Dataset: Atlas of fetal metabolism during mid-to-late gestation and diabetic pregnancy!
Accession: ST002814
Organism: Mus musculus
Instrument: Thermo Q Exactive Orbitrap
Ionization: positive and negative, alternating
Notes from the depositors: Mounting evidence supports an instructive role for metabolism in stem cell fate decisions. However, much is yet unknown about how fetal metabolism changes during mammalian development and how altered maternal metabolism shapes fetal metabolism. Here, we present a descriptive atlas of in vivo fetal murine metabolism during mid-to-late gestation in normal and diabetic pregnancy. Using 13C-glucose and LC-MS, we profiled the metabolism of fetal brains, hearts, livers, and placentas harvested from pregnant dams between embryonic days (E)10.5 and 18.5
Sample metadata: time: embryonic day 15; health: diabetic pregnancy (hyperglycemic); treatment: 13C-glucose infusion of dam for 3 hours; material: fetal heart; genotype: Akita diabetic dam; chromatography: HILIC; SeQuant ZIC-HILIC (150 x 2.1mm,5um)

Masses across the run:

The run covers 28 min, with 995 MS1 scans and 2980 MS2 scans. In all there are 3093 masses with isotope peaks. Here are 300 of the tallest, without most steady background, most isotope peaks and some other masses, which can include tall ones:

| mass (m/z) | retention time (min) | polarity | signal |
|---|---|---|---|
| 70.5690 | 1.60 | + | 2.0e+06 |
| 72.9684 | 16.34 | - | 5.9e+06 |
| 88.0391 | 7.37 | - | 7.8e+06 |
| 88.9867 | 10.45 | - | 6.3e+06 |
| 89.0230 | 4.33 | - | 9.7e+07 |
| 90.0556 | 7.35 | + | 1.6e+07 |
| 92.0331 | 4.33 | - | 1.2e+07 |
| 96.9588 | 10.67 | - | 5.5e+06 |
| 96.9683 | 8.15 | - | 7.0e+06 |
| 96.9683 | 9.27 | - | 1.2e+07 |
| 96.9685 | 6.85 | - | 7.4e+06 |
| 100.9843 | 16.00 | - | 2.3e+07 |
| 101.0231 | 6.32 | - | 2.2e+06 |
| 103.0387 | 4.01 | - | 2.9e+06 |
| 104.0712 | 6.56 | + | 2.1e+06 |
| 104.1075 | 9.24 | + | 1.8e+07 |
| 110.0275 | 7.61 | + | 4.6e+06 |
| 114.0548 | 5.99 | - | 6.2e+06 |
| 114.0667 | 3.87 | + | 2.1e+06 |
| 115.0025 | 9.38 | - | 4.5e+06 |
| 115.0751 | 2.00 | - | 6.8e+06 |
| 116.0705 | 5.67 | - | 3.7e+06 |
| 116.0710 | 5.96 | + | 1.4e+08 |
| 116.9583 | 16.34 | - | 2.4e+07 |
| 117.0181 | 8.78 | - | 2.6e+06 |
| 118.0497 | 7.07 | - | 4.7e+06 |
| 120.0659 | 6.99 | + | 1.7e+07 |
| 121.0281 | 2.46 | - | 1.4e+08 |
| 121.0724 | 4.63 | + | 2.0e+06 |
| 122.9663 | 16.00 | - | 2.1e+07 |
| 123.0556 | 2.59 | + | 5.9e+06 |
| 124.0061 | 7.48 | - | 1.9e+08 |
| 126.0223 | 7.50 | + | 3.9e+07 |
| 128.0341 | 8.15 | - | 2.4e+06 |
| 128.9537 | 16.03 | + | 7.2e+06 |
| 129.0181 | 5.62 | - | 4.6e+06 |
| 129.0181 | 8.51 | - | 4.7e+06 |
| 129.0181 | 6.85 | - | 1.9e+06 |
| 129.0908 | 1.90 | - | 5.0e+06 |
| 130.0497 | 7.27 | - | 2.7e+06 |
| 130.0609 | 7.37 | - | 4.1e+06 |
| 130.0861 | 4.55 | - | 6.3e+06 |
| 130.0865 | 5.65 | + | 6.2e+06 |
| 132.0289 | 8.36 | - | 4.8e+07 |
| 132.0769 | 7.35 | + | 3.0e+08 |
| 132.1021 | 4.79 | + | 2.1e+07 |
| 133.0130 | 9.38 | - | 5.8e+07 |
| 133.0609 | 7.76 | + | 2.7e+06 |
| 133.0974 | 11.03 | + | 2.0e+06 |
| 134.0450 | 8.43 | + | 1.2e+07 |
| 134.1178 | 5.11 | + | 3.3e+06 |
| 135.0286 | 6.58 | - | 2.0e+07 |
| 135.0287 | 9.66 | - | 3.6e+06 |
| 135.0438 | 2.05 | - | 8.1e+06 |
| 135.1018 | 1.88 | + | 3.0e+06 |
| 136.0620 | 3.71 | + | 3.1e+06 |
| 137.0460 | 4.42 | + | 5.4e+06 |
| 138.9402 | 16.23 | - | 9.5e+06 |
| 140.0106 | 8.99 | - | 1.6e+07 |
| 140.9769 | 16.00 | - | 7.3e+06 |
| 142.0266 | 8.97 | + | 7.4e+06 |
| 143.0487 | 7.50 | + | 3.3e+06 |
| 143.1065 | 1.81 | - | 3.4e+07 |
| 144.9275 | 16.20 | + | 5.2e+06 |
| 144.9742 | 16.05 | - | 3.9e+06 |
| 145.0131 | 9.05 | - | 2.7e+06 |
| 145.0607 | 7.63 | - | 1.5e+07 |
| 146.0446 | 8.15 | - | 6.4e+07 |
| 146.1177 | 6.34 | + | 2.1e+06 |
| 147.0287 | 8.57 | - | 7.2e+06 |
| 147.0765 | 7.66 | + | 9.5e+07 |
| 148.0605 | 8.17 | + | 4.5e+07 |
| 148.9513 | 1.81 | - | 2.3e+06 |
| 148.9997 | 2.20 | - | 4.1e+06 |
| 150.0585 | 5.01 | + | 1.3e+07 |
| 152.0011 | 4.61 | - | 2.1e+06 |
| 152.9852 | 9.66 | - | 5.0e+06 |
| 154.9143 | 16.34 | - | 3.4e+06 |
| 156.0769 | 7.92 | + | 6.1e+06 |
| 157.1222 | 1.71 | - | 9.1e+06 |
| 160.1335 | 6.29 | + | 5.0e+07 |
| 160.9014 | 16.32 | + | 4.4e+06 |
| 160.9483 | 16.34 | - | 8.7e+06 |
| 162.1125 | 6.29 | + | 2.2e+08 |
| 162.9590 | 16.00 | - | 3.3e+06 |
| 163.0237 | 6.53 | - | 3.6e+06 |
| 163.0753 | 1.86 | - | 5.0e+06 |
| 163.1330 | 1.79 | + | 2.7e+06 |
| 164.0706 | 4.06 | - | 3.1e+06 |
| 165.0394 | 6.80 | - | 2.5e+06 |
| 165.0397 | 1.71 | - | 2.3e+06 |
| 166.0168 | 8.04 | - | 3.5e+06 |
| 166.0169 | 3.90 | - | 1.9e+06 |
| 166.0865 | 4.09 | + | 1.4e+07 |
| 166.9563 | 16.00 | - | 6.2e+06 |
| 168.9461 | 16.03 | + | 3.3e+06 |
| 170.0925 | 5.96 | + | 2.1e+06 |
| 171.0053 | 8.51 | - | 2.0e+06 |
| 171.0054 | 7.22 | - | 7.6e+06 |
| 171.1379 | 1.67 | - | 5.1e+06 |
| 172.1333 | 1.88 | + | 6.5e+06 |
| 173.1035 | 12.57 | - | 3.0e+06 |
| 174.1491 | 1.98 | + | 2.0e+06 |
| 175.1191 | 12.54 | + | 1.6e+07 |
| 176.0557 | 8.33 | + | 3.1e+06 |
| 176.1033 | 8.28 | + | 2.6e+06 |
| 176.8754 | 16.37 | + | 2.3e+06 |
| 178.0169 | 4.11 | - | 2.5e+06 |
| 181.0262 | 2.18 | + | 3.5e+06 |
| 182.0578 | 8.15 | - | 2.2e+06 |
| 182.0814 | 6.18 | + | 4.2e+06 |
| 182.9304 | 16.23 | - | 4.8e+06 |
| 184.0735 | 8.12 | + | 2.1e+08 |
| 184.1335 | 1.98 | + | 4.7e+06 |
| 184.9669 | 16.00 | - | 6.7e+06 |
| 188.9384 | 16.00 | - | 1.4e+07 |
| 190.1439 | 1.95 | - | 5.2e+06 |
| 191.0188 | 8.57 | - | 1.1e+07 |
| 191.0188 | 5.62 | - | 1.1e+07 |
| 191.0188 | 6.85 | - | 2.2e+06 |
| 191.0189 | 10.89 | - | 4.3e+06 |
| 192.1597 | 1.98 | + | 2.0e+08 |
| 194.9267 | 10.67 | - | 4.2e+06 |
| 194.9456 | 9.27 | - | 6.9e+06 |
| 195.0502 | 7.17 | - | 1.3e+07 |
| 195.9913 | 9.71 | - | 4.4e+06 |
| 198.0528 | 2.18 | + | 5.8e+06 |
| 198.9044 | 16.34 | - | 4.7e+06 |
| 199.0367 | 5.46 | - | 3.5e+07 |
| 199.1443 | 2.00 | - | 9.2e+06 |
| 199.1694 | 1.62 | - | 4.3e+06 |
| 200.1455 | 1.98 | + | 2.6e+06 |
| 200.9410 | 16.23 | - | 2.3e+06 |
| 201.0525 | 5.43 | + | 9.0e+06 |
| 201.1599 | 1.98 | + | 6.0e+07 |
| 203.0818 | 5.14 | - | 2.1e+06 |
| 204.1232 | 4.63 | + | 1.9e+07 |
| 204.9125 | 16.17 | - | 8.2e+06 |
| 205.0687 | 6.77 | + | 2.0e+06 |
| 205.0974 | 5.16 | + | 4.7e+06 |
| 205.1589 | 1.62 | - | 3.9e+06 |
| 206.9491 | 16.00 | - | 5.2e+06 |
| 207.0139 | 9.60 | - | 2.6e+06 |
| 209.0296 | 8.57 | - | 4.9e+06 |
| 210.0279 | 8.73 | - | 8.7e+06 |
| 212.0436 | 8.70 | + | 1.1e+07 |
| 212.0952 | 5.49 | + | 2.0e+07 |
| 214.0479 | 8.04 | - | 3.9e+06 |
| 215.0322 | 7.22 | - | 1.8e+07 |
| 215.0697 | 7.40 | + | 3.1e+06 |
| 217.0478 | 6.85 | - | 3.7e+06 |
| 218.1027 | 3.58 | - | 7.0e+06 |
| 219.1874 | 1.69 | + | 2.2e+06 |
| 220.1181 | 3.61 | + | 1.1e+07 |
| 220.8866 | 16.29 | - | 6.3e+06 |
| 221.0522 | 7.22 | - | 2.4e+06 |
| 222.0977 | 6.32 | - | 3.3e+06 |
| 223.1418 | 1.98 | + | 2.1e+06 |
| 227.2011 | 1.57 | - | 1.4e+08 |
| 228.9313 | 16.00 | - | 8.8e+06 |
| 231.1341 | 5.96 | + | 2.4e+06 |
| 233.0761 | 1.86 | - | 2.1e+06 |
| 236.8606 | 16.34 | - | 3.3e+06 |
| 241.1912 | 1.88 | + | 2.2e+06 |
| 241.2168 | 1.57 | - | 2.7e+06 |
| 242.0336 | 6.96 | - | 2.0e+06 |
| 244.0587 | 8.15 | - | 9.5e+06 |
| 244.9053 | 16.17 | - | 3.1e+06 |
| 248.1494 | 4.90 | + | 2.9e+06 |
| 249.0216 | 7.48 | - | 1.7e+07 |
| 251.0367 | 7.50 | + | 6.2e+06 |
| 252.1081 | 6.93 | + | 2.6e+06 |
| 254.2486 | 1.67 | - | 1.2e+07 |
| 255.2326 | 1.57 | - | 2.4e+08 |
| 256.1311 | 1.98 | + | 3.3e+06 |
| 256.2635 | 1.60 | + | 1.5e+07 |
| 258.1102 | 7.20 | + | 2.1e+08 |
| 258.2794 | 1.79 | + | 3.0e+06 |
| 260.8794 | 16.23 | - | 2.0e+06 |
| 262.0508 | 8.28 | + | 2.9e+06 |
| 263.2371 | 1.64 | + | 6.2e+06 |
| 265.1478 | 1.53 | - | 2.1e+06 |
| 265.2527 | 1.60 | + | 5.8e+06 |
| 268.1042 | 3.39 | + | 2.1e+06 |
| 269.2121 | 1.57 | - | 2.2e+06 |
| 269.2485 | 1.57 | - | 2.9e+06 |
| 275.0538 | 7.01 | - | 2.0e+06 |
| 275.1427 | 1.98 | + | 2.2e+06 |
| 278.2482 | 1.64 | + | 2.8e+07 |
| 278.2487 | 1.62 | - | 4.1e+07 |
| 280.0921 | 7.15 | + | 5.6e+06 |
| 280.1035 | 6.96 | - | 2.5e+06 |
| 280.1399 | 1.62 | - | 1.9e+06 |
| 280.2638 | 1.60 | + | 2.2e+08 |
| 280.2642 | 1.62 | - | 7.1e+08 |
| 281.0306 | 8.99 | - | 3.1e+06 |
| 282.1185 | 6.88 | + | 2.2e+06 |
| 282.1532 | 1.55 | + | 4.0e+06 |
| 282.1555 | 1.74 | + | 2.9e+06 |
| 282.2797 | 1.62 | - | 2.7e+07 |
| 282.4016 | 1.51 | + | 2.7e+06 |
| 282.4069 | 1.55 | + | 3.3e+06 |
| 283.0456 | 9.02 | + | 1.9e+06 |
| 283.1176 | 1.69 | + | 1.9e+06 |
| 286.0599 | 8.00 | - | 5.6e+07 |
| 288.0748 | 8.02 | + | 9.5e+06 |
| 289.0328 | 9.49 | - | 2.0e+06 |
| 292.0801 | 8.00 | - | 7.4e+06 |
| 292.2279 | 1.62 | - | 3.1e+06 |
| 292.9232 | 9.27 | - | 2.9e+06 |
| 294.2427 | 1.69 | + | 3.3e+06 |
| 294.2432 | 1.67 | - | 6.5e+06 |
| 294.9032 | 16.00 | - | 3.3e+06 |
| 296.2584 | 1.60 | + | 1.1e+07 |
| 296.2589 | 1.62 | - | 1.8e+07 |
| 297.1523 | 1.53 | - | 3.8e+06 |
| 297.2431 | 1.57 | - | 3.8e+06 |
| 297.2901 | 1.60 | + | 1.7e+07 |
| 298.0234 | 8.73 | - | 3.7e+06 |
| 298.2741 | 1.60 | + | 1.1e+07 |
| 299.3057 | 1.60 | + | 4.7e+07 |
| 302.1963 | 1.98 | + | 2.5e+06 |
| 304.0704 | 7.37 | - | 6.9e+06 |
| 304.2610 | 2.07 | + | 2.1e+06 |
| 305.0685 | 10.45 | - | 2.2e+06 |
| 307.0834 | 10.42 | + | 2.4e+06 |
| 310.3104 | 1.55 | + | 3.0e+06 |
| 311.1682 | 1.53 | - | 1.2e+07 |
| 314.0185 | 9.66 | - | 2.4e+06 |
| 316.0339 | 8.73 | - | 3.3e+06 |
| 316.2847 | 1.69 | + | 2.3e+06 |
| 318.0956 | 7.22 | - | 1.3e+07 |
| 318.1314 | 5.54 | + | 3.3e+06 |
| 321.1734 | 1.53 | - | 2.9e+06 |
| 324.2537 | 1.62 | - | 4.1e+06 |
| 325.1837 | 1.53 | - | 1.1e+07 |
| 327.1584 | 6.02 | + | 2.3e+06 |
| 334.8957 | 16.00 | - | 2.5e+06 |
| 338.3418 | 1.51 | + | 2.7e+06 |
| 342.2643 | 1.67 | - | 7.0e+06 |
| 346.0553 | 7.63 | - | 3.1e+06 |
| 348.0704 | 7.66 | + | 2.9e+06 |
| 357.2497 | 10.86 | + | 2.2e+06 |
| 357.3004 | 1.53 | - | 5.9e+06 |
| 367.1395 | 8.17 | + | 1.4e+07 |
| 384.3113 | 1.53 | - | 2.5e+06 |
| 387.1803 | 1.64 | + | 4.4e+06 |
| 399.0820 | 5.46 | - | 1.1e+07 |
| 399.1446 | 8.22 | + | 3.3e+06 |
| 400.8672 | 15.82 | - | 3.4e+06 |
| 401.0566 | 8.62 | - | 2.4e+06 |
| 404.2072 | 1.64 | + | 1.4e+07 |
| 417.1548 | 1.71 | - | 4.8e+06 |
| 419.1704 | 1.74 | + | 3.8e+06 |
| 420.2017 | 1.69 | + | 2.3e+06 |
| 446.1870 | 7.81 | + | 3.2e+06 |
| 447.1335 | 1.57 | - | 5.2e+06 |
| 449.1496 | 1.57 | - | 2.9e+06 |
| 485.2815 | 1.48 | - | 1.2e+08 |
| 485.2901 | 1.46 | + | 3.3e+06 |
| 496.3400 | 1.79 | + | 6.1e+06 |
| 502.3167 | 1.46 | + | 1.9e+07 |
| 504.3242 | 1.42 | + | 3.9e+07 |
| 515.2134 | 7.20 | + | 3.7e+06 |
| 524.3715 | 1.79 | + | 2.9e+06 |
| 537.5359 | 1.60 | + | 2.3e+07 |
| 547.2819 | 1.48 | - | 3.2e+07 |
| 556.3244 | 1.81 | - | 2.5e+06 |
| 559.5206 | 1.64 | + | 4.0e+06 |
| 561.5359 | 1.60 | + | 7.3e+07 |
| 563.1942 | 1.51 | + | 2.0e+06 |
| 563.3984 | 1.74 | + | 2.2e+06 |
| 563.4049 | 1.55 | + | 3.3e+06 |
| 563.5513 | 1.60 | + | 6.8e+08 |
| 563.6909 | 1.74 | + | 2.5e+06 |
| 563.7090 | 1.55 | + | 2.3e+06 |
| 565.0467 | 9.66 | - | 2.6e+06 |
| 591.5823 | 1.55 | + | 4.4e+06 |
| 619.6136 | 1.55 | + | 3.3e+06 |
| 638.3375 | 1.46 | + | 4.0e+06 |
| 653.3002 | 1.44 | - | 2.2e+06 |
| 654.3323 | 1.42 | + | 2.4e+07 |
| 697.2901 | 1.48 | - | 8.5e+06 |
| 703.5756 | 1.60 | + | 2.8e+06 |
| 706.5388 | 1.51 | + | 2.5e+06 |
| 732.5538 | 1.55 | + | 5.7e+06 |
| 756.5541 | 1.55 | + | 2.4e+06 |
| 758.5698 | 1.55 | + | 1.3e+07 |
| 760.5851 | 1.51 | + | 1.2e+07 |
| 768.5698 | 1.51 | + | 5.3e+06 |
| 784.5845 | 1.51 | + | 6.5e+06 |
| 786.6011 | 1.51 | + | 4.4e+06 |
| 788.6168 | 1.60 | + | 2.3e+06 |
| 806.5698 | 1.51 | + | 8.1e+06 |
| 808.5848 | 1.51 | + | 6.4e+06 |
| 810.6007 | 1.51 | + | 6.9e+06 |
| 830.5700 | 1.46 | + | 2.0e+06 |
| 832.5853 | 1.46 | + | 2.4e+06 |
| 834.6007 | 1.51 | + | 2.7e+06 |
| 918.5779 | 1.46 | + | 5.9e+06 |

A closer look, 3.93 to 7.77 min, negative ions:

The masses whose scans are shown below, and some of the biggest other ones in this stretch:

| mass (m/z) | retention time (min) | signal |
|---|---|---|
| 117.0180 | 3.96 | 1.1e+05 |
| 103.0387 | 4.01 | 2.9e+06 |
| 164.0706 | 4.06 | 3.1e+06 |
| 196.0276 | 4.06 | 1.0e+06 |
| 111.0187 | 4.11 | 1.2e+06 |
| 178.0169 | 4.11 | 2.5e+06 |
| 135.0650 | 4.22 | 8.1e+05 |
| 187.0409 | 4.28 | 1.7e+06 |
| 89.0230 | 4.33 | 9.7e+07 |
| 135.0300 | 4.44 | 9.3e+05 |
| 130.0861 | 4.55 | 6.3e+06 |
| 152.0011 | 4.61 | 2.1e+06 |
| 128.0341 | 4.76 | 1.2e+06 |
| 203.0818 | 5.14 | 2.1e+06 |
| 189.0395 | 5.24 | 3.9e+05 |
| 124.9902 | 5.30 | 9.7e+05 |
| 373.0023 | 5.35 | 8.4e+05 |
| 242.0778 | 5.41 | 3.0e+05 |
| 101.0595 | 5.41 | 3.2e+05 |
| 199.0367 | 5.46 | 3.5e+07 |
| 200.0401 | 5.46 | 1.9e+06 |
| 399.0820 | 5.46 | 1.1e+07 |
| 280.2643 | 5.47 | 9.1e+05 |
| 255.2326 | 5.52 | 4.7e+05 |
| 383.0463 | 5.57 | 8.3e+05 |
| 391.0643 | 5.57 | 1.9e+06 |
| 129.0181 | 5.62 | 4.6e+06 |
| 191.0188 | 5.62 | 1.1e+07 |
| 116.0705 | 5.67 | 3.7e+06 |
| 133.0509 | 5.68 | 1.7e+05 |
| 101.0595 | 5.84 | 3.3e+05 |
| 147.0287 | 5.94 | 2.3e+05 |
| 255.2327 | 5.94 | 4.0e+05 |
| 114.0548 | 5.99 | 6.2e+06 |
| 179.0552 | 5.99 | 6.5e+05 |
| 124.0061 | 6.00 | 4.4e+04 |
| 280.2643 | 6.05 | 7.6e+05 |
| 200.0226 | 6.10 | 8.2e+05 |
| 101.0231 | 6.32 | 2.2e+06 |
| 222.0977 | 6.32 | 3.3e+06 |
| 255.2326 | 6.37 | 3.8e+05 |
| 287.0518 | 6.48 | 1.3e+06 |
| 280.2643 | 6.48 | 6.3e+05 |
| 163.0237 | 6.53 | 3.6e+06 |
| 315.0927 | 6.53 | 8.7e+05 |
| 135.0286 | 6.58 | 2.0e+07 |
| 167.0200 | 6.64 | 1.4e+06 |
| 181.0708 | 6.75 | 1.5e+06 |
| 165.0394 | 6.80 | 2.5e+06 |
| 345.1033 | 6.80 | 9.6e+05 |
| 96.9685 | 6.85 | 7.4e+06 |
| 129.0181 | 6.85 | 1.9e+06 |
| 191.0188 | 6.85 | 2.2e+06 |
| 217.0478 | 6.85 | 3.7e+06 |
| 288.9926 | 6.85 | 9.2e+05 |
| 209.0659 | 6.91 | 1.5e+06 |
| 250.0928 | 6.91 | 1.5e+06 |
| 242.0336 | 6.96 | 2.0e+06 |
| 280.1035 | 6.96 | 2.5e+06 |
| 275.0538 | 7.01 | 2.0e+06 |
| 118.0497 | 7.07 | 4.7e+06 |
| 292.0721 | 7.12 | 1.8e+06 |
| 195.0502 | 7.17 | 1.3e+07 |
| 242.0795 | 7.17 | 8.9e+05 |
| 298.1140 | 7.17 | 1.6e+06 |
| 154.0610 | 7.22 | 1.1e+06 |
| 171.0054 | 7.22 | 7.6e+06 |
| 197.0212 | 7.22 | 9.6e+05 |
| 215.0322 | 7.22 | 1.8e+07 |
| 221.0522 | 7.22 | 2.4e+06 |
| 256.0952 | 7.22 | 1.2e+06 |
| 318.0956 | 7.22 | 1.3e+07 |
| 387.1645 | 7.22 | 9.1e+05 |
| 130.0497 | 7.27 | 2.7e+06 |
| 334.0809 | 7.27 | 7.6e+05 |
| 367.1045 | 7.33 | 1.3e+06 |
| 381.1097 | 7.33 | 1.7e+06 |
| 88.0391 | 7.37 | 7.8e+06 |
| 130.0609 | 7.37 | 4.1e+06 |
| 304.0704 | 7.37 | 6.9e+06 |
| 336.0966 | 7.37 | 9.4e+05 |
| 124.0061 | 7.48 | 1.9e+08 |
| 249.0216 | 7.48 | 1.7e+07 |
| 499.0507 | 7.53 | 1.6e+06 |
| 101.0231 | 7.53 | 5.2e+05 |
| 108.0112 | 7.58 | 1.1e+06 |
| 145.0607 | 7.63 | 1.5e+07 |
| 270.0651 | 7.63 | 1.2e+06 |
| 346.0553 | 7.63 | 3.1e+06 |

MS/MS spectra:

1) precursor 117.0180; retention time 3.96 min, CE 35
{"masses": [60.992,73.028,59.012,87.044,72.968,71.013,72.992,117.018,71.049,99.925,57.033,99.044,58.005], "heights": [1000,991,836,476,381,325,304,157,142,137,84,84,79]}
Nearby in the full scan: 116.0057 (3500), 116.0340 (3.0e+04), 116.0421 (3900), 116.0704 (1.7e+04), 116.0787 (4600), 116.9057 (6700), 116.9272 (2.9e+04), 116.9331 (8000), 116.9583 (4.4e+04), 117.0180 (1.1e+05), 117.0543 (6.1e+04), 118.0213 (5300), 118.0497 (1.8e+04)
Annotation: Precursor loses CO2 to 73.028, CH2O2 to 71.013. The spectrum may be mixed.

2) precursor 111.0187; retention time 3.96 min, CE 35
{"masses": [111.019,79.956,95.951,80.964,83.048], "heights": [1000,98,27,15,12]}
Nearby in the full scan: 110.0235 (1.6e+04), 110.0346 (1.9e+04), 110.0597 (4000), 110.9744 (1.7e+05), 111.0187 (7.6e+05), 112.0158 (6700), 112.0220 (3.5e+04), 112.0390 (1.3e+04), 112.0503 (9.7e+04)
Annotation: Likely inorganic or metal-containing ion. This scan alone may not settle the call. Confidence 0.78.

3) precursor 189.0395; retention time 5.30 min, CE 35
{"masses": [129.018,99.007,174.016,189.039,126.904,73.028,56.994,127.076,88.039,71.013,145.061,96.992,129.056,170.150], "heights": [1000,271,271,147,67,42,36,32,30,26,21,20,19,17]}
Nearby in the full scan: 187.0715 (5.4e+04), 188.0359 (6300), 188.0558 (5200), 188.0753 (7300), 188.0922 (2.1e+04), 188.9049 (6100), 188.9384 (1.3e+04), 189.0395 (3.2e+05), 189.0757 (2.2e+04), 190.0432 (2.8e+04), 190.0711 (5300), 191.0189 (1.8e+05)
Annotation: Best ion formula, uncertain: C7H9O6-. This scan alone may not settle the call.

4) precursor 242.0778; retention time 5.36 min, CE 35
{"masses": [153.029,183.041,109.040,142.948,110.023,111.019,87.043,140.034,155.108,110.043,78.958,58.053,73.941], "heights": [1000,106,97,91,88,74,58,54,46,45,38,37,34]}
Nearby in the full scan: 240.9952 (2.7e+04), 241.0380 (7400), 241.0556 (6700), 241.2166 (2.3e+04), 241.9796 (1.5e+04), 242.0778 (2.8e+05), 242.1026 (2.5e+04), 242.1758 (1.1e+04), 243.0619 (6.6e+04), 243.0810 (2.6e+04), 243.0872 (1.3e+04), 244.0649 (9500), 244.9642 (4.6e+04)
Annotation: Composition C9H12N3O5-; not identified further.

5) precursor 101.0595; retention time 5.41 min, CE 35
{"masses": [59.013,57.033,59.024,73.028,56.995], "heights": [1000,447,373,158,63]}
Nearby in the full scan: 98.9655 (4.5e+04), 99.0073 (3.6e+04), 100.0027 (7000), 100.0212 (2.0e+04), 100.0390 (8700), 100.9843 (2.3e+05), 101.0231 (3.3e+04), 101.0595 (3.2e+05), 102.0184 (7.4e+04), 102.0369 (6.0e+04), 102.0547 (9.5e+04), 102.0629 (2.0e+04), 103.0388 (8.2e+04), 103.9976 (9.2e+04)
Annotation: Precursor loses C2H4 to 73.028, C3H6 to 59.013.

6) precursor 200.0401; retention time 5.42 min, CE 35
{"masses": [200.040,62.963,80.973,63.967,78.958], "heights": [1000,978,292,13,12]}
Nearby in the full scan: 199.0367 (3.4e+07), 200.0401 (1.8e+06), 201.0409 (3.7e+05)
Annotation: Likely inorganic or metal-containing ion. Confidence 0.80.

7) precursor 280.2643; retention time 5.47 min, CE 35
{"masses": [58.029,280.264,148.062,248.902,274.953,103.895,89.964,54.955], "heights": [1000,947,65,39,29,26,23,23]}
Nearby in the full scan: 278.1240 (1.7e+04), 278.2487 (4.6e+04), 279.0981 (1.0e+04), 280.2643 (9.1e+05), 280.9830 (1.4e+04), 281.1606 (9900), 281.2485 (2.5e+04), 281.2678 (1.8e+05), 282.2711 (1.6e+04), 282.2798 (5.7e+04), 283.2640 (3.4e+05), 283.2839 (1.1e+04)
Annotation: Best ion formula, uncertain: C18H34NO-.

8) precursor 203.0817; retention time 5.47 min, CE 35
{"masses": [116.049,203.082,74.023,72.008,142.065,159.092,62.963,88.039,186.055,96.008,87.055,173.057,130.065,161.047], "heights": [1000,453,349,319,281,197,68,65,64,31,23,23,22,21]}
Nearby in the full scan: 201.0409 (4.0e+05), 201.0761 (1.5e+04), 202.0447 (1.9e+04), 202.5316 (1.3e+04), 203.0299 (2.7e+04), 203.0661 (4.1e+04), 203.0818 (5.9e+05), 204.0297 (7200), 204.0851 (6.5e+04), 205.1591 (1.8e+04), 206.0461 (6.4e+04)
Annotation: Best ion formula, uncertain: C11H11N2O2-. The call may need more than this one scan.

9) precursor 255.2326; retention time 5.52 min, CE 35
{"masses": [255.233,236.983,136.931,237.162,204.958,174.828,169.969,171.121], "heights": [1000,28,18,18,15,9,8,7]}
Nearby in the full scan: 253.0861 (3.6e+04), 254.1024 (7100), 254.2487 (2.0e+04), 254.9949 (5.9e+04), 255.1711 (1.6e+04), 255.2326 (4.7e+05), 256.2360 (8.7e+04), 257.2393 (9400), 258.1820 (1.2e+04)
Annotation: Likely formula C16H32O2 ([M-H]-, ion C16H31O2-).

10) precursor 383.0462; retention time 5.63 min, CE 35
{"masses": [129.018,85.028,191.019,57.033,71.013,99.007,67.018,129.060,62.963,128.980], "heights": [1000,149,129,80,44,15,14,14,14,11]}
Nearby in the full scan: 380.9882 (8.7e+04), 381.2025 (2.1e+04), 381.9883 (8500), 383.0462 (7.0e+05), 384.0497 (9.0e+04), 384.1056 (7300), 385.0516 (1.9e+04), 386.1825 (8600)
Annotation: Composition C12H15O14-; not identified further. This ion alone may not settle the call.

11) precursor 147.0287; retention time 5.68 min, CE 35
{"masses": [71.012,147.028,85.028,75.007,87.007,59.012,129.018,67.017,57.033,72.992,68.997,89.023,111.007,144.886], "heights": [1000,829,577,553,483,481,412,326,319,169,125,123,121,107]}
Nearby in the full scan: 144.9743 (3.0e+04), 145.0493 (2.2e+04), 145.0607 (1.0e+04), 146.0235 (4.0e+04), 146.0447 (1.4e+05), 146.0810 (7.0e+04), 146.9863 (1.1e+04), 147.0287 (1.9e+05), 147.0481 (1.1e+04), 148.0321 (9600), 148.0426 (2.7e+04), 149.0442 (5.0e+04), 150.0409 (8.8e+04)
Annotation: Precursor loses H2O to 129.018, 2 H2O to 111.007, C2H4O2 to 87.007.

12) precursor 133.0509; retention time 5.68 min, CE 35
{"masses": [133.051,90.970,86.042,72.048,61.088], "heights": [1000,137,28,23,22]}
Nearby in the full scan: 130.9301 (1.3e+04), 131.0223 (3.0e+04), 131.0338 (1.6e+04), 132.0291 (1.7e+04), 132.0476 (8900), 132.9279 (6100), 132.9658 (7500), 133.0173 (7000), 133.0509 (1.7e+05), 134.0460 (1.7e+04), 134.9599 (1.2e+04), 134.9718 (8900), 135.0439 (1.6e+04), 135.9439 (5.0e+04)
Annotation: Best ion formula, uncertain: C5H9O4-.

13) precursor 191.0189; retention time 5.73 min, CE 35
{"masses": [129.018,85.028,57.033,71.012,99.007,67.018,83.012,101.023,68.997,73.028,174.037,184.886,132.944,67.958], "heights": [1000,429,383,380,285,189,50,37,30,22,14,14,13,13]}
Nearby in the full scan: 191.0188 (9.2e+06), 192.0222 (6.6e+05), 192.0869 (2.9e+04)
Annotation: Best ion formula, uncertain: C6H7O7-. This scan alone may not settle the call.

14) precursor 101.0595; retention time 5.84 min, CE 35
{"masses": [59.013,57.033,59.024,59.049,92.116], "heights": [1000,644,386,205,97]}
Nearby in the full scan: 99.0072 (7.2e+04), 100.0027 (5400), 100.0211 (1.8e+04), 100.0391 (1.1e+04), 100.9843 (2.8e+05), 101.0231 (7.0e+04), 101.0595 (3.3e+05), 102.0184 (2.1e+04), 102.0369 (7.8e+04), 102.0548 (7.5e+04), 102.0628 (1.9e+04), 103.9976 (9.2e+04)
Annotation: Precursor loses C3H6 to 59.013. The spectrum may be mixed.

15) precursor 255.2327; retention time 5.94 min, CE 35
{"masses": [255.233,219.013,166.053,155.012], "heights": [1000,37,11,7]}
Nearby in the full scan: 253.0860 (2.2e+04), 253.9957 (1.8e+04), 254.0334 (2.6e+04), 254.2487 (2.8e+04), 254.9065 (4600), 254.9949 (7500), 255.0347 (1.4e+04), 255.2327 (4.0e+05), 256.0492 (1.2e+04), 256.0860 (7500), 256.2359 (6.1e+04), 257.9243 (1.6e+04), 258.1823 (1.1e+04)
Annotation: Best ion formula, uncertain: C16H31O2-.

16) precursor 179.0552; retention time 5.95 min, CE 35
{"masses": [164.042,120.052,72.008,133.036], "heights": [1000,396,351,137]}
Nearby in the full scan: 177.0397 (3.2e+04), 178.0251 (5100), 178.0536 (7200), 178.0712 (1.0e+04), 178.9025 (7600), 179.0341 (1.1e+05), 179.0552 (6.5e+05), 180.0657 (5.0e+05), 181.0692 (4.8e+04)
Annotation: Composition C6H11O6-; not identified further. This scan alone may not settle the call. Much of the strong signal is not assigned to this ion.

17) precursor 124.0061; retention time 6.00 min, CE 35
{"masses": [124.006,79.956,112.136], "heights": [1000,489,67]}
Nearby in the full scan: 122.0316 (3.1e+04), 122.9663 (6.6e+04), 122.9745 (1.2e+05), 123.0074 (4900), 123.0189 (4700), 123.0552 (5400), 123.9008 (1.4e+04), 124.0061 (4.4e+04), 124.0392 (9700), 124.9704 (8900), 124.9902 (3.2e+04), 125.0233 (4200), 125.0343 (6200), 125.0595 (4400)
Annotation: Likely inorganic or metal-containing ion. Confidence 0.80.

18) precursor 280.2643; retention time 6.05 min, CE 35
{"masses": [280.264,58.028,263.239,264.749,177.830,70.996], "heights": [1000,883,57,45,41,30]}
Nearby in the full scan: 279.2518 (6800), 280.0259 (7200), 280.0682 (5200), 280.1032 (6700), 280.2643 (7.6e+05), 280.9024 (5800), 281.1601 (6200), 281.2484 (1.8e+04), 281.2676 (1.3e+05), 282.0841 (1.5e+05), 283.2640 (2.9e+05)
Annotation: Best ion formula, uncertain: C18H34NO-.

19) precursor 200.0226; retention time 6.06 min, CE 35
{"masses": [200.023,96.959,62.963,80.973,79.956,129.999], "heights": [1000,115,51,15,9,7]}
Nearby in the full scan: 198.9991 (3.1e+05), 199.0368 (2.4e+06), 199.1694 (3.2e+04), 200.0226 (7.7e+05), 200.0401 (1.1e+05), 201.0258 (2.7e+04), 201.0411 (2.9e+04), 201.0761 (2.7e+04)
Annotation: Likely inorganic or metal-containing ion. Confidence 0.65.

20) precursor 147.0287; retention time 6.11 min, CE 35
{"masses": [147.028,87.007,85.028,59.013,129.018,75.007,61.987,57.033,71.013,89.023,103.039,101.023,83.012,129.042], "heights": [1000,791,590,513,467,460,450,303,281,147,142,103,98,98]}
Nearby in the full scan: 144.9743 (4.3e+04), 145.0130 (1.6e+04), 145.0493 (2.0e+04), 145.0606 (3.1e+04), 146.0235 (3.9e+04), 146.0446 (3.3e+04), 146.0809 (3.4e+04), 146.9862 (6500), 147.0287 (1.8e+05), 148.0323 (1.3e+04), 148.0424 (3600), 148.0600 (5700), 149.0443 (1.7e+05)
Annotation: Precursor loses H2O to 129.018, CO2 to 103.039, CH2O2 to 101.023, C2H4O2 to 87.007.

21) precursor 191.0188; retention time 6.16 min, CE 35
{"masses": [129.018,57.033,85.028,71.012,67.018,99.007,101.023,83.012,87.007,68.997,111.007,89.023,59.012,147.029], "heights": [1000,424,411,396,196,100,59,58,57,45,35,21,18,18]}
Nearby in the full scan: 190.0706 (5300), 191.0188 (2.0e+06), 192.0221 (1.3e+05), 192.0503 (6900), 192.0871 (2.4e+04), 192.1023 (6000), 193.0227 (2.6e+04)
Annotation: Composition C6H7O7-; not identified further.

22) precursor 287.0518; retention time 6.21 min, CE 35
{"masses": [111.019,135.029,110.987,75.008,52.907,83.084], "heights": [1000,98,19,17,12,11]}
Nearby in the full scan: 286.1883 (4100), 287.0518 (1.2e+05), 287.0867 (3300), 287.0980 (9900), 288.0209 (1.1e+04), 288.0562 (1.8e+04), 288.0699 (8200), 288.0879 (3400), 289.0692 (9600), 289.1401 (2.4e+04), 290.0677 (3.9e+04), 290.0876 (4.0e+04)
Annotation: Best ion formula, uncertain: C10H11N2O8-. Confidence 0.85.
Structure candidates for C10H12N2O8 [M-H]-, most likely first: Orotidine, O=C(O)c1cc(=O)[nH]c(=O)n1C1OC(CO)C(O)C1O: 0.42; other: 0.58

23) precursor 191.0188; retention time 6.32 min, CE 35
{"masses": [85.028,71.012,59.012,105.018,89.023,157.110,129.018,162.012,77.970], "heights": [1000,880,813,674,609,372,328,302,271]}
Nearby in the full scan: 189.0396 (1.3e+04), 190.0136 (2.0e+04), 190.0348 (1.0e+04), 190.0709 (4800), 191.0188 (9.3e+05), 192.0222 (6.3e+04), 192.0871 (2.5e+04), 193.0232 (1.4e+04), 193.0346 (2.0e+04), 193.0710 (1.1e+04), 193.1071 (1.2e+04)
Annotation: Composition C6H7O7-; not identified further. This scan alone may not settle the call. Much of the strong signal is not assigned to this ion.

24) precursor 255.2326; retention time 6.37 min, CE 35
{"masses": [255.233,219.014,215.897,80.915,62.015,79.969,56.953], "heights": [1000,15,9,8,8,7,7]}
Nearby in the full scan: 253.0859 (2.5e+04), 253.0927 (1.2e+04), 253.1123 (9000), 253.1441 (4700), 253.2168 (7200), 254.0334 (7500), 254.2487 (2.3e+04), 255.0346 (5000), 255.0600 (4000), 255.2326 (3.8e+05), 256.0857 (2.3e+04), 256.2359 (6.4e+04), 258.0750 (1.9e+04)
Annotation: Best ion formula, uncertain: C16H31O2-.

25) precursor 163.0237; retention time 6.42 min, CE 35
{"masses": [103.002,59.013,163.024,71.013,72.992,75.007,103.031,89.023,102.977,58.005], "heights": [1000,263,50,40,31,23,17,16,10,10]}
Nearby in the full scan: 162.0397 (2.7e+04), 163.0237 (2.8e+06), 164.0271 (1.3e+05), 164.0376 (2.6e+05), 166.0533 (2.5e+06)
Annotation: Composition C5H7O6-; not identified further.

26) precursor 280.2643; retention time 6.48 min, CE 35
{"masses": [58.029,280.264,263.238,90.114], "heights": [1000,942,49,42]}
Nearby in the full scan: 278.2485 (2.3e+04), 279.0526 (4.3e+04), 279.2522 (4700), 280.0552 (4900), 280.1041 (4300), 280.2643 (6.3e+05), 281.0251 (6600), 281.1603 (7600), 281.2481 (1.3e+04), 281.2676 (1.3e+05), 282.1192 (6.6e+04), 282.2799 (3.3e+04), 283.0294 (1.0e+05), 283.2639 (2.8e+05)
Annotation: Composition C18H34NO-; not identified further.

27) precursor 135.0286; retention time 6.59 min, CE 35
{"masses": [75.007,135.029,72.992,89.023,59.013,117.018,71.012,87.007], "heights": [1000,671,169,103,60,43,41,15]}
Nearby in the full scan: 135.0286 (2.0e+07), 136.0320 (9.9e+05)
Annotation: Precursor loses CH2O2 to 89.023, C2H4O2 to 75.007.

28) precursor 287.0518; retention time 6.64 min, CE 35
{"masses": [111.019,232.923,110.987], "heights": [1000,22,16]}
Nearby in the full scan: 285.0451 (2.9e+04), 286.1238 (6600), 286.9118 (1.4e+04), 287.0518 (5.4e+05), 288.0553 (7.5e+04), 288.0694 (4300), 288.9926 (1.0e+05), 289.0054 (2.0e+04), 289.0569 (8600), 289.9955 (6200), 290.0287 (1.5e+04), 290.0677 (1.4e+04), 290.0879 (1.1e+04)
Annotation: Best ion formula, uncertain: C10H11N2O8-. Confidence 0.76.
Structure candidates for C10H12N2O8 [M-H]-, most likely first: Orotidine, O=C(O)c1cc(=O)[nH]c(=O)n1C1OC(CO)C(O)C1O: 0.16; other: 0.84

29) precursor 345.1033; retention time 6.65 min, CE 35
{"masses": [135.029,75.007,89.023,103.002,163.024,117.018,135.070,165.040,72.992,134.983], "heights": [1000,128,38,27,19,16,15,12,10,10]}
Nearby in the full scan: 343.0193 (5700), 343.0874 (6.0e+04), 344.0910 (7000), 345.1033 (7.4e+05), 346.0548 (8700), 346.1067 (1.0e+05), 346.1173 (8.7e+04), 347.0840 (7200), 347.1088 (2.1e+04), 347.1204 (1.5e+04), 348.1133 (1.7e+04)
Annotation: Tentative formulas, best first: C16H17N4O3S-, score 0.62. If right, neutral C16H18N4O3S, [M-H]-.

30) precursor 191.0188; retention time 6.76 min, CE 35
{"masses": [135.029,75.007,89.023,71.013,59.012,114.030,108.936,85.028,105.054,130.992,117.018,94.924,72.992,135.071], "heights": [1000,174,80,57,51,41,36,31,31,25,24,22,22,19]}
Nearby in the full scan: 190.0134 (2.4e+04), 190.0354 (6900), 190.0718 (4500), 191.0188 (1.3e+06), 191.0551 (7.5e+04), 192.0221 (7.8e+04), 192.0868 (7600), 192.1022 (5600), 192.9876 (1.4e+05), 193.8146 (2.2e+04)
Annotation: Composition C6H7O7-; not identified further. This scan alone may not settle the call.

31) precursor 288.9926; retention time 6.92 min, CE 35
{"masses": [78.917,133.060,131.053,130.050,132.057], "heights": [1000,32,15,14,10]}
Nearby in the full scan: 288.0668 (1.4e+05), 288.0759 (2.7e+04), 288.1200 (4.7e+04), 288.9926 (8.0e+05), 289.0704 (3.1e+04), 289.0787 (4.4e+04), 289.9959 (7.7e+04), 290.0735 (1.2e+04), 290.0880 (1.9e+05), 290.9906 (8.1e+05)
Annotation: Likely inorganic or metal-containing ion. Confidence 0.65.

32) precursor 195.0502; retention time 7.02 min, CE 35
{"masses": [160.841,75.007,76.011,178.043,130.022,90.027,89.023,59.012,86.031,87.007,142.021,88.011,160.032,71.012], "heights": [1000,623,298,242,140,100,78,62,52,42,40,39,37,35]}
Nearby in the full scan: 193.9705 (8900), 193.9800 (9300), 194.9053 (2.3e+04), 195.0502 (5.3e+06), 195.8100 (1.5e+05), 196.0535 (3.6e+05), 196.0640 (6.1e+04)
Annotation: Composition C6H11O7-; not identified further. Much of the strong signal is not assigned to this ion.

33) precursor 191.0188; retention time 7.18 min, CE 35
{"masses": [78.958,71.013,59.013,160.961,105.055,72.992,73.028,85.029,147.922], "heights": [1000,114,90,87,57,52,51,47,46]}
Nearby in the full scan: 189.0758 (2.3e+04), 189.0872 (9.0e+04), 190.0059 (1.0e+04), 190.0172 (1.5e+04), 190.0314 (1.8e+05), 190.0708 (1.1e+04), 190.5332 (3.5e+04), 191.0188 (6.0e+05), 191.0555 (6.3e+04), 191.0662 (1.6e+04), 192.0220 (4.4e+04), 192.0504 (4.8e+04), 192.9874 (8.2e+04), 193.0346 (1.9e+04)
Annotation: Composition C6H7O7-; not identified further. This scan alone may not settle the call. Much of the strong signal is not assigned to this ion.

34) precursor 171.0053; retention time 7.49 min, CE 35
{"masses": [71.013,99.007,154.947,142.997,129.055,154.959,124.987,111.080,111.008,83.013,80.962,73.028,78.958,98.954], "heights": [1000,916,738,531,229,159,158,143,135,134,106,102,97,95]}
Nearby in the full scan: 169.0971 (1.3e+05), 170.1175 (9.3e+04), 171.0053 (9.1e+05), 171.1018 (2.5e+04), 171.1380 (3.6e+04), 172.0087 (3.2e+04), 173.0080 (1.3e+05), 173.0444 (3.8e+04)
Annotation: Composition C3H8O6P-; not identified further. This scan alone may not settle the call. Much of the strong signal is not assigned to this ion.

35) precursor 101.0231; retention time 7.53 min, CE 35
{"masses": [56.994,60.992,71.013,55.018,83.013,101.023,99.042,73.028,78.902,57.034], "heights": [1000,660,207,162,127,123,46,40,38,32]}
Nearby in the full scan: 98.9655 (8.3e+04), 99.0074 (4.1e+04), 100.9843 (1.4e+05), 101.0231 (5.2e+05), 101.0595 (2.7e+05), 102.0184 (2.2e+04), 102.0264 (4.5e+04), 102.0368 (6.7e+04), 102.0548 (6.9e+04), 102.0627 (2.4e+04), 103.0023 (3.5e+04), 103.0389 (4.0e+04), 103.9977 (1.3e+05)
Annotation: Precursor loses H2O to 83.013, CH2O to 71.013, CH2O2 to 55.018.

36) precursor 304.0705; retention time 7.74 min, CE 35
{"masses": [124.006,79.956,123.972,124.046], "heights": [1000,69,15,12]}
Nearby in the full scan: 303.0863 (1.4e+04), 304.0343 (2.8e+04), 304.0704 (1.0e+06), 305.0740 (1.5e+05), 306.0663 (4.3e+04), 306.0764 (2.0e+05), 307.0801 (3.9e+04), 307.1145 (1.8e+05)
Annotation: Best ion formula, uncertain: C8H18NO9S-. This ion alone may not settle the call.

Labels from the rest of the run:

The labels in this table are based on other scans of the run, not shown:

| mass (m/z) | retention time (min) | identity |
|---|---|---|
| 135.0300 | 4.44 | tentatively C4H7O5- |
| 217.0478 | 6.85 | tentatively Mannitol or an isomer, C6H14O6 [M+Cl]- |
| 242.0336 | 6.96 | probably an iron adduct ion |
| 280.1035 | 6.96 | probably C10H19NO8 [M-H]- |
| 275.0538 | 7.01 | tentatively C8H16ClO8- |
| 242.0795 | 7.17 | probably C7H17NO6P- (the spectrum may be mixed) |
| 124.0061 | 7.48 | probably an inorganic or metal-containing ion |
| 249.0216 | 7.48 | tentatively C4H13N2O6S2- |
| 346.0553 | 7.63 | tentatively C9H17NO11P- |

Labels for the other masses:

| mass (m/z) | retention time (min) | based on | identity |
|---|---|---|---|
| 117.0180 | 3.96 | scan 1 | unknown |
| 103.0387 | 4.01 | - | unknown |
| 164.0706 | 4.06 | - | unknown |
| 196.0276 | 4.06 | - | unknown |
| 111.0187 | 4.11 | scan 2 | probably an inorganic or metal-containing ion |
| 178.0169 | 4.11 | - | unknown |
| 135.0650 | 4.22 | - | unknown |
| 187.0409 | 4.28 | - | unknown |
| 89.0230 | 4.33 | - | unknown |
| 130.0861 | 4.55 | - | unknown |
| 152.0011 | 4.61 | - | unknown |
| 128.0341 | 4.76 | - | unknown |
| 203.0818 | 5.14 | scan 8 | tentatively C11H11N2O2- |
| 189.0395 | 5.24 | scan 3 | tentatively C7H9O6- |
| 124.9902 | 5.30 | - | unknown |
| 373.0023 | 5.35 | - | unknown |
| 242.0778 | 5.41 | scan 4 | probably C9H12N3O5- |
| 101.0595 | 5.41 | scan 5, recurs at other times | unknown (perhaps background, or a peak's tail) |
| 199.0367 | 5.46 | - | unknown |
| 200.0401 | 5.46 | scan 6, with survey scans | probably an isotope peak of 199.0367 |
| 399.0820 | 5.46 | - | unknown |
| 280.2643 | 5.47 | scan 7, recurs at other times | tentatively C18H34NO- (perhaps background, or a peak's tail) |
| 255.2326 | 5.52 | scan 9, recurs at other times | probably C16H32O2 [M-H]- (perhaps background, or a peak's tail) |
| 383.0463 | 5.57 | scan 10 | probably C12H15O14- |
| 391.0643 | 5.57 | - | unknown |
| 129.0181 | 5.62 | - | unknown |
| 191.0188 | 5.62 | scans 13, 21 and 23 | tentatively C6H7O7- |
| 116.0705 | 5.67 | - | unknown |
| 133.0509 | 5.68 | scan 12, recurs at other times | tentatively C5H9O4- (perhaps background, or a peak's tail) |
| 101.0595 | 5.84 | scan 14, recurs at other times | unknown (perhaps background, or a peak's tail) |
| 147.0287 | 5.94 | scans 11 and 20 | unknown |
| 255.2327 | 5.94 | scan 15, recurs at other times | tentatively C16H31O2- (perhaps background, or a peak's tail) |
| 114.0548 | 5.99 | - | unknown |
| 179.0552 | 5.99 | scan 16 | probably C6H11O6- (the spectrum may be mixed) |
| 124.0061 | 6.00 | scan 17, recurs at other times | probably an inorganic or metal-containing ion (perhaps background, or a peak's tail) |
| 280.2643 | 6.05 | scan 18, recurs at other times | tentatively C18H34NO- (perhaps background, or a peak's tail) |
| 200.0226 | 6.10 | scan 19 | probably an inorganic or metal-containing ion |
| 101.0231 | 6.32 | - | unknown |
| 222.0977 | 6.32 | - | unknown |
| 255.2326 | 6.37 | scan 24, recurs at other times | tentatively C16H31O2- (perhaps background, or a peak's tail) |
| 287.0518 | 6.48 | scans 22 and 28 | tentatively C10H11N2O8- |
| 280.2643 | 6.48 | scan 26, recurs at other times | probably C18H34NO- (perhaps background, or a peak's tail) |
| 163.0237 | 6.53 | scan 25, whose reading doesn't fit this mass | unknown |
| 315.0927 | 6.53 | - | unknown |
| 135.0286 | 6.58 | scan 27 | unknown |
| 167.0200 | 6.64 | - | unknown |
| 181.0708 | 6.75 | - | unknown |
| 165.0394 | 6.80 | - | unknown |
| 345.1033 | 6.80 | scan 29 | unknown |
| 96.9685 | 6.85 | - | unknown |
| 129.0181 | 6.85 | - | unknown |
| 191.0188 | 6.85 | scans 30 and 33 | probably C6H7O7- |
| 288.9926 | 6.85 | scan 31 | probably an inorganic or metal-containing ion |
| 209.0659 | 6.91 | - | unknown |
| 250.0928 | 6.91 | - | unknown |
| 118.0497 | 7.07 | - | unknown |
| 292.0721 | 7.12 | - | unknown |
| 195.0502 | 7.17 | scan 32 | probably C6H11O7- (the spectrum may be mixed) |
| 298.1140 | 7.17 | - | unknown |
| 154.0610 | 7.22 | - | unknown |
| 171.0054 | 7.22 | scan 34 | probably C3H8O6P- (the spectrum may be mixed) |
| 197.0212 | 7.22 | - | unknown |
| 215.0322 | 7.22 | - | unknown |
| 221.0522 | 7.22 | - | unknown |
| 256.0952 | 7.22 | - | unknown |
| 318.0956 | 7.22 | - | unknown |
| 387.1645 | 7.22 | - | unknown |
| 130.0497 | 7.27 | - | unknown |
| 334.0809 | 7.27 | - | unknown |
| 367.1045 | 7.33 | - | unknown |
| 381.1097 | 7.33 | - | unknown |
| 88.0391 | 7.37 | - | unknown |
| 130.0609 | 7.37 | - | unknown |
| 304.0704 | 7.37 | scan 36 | tentatively C8H18NO9S- |
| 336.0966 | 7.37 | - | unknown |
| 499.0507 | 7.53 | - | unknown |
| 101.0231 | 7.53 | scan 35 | unknown |
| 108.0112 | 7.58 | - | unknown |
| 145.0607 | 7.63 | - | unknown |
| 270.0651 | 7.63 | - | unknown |